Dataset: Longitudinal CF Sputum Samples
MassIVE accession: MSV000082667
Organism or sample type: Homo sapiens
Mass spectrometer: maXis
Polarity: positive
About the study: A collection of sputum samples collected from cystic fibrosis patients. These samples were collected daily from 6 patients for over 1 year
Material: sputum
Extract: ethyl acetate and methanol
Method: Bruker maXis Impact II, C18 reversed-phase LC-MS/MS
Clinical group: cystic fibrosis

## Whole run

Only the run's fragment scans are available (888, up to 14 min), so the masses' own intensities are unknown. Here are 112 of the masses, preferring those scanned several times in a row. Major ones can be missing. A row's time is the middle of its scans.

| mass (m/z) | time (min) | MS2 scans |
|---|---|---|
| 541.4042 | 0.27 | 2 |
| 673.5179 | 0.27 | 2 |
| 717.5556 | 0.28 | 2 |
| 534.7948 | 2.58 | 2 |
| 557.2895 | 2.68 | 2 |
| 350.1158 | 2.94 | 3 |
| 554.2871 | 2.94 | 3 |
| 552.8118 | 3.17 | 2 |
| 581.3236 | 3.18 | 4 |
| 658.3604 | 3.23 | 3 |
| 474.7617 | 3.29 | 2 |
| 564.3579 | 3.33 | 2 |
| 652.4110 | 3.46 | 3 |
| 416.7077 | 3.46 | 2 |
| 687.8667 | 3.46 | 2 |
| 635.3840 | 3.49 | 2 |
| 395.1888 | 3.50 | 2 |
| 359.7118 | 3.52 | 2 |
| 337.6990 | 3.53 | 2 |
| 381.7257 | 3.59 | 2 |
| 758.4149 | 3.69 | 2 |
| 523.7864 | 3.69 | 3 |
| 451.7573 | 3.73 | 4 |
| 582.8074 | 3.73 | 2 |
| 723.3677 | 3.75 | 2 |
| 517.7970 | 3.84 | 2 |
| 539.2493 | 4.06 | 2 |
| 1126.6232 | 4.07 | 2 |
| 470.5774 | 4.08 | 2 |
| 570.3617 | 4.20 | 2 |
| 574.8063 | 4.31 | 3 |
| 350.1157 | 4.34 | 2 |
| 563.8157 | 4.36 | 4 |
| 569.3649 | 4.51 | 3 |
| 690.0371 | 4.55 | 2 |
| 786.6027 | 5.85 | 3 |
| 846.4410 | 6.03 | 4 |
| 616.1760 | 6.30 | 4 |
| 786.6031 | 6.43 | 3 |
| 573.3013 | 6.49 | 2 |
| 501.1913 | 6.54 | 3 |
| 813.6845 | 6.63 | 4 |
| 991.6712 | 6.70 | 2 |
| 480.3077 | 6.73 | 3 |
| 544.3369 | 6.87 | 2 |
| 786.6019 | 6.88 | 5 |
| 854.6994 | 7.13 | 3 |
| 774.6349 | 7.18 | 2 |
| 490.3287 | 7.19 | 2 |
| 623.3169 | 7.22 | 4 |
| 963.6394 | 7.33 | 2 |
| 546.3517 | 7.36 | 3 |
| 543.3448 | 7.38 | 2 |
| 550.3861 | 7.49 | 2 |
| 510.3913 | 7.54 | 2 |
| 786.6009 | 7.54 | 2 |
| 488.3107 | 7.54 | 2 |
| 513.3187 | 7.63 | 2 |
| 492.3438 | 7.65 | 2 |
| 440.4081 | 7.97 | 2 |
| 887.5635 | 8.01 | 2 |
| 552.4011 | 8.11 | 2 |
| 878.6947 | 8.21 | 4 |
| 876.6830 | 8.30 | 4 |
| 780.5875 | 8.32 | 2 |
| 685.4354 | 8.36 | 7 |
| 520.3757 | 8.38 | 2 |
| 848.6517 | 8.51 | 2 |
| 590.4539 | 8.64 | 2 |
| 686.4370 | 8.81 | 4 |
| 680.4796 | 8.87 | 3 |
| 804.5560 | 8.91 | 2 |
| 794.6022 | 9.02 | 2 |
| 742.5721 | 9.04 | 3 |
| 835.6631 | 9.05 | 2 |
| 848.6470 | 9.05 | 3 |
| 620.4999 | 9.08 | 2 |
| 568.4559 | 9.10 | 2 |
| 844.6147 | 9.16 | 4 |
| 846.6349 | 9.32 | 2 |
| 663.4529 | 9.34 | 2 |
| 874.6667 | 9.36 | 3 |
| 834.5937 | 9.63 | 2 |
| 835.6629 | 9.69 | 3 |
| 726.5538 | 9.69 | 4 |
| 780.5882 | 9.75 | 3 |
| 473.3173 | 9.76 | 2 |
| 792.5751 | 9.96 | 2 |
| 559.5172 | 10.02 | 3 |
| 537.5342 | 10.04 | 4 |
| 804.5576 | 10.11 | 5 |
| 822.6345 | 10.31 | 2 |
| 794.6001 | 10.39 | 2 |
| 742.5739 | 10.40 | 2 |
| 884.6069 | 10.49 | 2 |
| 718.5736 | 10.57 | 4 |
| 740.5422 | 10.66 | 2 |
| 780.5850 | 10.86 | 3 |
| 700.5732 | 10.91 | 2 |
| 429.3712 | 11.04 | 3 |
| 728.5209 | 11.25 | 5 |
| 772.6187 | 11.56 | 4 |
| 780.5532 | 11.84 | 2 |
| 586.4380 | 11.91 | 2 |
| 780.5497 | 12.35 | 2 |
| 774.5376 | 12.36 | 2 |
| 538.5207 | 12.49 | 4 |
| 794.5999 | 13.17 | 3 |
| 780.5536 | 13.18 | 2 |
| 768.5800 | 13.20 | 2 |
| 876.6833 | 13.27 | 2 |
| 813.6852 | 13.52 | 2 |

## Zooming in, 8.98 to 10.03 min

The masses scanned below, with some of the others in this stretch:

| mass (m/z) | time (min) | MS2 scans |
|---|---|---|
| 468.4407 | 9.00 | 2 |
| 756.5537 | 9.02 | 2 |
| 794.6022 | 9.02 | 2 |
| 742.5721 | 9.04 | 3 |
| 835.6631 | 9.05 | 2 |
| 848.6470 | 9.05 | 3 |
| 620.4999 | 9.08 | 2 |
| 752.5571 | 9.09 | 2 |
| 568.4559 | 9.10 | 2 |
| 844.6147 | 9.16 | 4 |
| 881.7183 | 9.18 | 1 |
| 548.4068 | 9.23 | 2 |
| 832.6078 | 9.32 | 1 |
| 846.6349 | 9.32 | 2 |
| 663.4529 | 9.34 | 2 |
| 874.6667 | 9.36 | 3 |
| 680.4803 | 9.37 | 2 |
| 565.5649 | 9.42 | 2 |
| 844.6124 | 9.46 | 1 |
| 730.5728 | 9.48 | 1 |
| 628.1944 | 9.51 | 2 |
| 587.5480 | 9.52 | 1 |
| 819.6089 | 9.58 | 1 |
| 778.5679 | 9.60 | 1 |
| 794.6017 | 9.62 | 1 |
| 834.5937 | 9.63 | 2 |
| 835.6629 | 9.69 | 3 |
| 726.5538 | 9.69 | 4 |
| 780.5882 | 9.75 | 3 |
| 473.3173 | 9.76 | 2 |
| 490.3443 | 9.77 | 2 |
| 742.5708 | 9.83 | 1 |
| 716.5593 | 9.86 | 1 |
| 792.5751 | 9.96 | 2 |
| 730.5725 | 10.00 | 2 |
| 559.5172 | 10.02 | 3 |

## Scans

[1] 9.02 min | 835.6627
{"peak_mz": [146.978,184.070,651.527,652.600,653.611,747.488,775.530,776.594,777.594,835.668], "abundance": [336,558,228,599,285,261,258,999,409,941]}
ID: Ion C47H93N2NaO6P+, likely [M+Na]+ of C47H93N2O6P; structure open. Likely class: Sphingolipids.
Fragment ions: m/z 835.668 precursor; m/z 776.594 C44H84NNaO6P+ loss of C3H9N

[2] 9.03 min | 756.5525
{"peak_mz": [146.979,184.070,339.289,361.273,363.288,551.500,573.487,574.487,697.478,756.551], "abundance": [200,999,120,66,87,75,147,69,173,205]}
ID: Best ion formula, uncertain: C42H79NO8P+.

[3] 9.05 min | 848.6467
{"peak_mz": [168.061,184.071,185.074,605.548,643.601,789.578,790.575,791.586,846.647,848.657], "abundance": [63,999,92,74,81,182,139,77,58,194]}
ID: Tentatively the lipid PC O-42:6 (C50H90NO7P, [M+H]+). A better scan would help confirm this.
Fragment ions: m/z 848.657 precursor; m/z 791.586 C47H84O7P+ loss of C3H7N; m/z 790.575 C46H81NO7P+ loss of C4H10; m/z 789.578 C47H82O7P+ loss of C3H9N; m/z 643.601 C43H79O3+; m/z 605.548 C39H73O4+

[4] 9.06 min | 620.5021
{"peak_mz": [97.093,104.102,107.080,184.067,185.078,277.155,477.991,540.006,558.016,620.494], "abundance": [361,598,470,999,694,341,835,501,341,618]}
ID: The ion is C34H71NO6P+. A better scan would help confirm this. Some main peaks are unassigned, so the spectrum may be mixed.

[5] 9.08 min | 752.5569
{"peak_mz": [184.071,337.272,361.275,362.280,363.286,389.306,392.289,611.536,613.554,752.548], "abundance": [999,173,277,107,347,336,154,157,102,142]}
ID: The ion is C43H79NO7P+. Likely class: Glycerophospholipids.
Fragment ions: m/z 752.548 precursor; m/z 613.554 C41H73O3+; m/z 611.536 C41H71O3+; m/z 392.289 C20H43NO4P+; m/z 389.306 C25H41O3+; m/z 363.286 C23H39O3+; m/z 337.272 C21H37O3+

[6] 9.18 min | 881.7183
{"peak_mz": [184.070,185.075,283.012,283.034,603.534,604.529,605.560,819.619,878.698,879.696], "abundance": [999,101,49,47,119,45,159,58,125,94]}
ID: Best ion formula, uncertain: C52H99NO7P+. What was isolated is the M+1 isotope of that ion.

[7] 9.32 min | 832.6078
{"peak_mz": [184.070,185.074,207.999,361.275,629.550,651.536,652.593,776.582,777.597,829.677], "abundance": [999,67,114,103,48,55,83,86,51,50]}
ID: Best ion formula, uncertain: C45H87NO10P+. A better scan would help confirm this.

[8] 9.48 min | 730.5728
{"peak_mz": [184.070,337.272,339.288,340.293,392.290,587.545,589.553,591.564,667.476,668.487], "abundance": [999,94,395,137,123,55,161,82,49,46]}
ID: The ion is C41H81NO7P+.

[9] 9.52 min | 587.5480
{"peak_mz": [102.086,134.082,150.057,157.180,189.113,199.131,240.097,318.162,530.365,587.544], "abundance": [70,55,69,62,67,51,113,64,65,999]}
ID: Best ion formula, uncertain: C36H72N2NaO2+. This ion alone may not settle the call.

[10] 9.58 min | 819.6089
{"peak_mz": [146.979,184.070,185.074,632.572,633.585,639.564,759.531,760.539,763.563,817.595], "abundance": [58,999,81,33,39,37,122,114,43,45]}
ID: Best ion formula, uncertain: C48H85NO7P+. What was isolated is the M+1 isotope of that ion.

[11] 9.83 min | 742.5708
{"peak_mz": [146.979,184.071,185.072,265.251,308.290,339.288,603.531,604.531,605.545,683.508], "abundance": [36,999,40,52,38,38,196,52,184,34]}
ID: The ion is C42H81NO7P+. A better scan would help confirm this.

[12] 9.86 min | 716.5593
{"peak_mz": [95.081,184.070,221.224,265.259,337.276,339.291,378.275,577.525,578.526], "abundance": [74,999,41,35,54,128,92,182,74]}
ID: Best ion formula, uncertain: C40H79NO7P+.

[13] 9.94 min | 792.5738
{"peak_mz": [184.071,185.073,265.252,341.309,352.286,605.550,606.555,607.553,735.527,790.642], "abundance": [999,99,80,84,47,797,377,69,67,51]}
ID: Best ion formula, uncertain: C42H83NO10P+. This spectrum alone may not be enough to confirm it.
Fragment ions: m/z 605.550 C39H73O4+; m/z 352.286 C21H38NO3+; m/z 265.252 C18H33O+

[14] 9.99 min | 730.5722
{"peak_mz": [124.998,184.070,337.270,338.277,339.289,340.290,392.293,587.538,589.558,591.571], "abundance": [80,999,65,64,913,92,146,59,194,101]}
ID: The ion is C41H81NO7P+. Likely class: Glycerophospholipids.
Fragment ions: m/z 591.571 C39H75O3+; m/z 589.558 C39H73O3+; m/z 587.538 C39H71O3+; m/z 339.289 C21H39O3+; m/z 337.270 C21H37O3+

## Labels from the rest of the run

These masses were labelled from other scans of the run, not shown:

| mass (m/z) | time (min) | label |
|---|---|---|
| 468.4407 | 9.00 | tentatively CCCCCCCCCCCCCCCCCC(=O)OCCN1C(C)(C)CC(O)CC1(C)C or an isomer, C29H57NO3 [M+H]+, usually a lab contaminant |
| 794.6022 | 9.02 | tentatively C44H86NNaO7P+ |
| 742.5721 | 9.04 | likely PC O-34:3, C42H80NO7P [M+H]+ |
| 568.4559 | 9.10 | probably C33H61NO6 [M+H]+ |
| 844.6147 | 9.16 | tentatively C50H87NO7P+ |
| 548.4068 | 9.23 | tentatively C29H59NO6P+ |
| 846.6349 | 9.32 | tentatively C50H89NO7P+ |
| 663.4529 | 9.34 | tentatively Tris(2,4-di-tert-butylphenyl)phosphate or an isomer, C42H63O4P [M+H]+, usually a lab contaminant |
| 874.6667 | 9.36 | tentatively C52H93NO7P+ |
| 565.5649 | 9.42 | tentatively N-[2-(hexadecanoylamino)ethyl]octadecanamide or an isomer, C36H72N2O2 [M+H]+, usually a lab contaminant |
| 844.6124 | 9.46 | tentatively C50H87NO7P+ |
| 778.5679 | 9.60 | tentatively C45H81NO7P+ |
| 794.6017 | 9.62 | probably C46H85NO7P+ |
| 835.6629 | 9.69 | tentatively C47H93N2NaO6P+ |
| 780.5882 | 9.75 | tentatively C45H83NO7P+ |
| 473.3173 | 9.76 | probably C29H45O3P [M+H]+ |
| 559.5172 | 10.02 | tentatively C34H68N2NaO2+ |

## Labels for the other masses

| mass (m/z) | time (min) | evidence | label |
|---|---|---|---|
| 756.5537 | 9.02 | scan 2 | tentatively C42H79NO8P+ |
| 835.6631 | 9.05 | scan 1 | probably C47H93N2O6P [M+Na]+ |
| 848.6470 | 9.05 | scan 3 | tentatively PC O-42:6, C50H90NO7P [M+H]+ |
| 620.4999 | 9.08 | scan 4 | probably C34H71NO6P+ (the spectrum may be mixed) |
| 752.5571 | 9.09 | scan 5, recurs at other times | C43H79NO7P+ (perhaps background, or a peak's tail) |
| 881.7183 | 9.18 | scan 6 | perhaps an isotope peak of C52H99NO7P+ |
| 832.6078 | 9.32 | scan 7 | tentatively C45H87NO10P+ |
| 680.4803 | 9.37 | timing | probably [M+NH4]+ of the molecule that gives 663.4529 (tentatively Tris(2,4-di-tert-butylphenyl)phosphate or an isomer), usually a lab contaminant |
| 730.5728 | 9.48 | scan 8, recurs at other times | probably C41H81NO7P+ (perhaps background, or a peak's tail) |
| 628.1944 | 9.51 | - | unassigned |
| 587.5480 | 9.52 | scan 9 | tentatively C36H72N2NaO2+ |
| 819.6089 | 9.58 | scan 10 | perhaps an isotope peak of C48H85NO7P+ |
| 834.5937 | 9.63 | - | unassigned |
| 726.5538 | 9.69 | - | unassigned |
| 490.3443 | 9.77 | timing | probably [M+NH4]+ of the molecule that gives 473.3173 (C29H45O3P) |
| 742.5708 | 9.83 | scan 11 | probably C42H81NO7P+ |
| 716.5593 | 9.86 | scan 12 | tentatively C40H79NO7P+ |
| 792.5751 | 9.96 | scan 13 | tentatively C42H83NO10P+ |
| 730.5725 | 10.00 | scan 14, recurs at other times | C41H81NO7P+ (perhaps background, or a peak's tail) |

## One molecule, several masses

- At 9.34 min, 2 masses probably come from one molecule, tentatively Tris(2,4-di-tert-butylphenyl)phosphate or an isomer (C42H63O4P), usually a lab contaminant: 663.4529 [M+H]+ and 680.4803 [M+NH4]+.
- At 9.76 min, 2 masses probably come from one molecule, C29H45O3P: 473.3173 [M+H]+ and 490.3443 [M+NH4]+.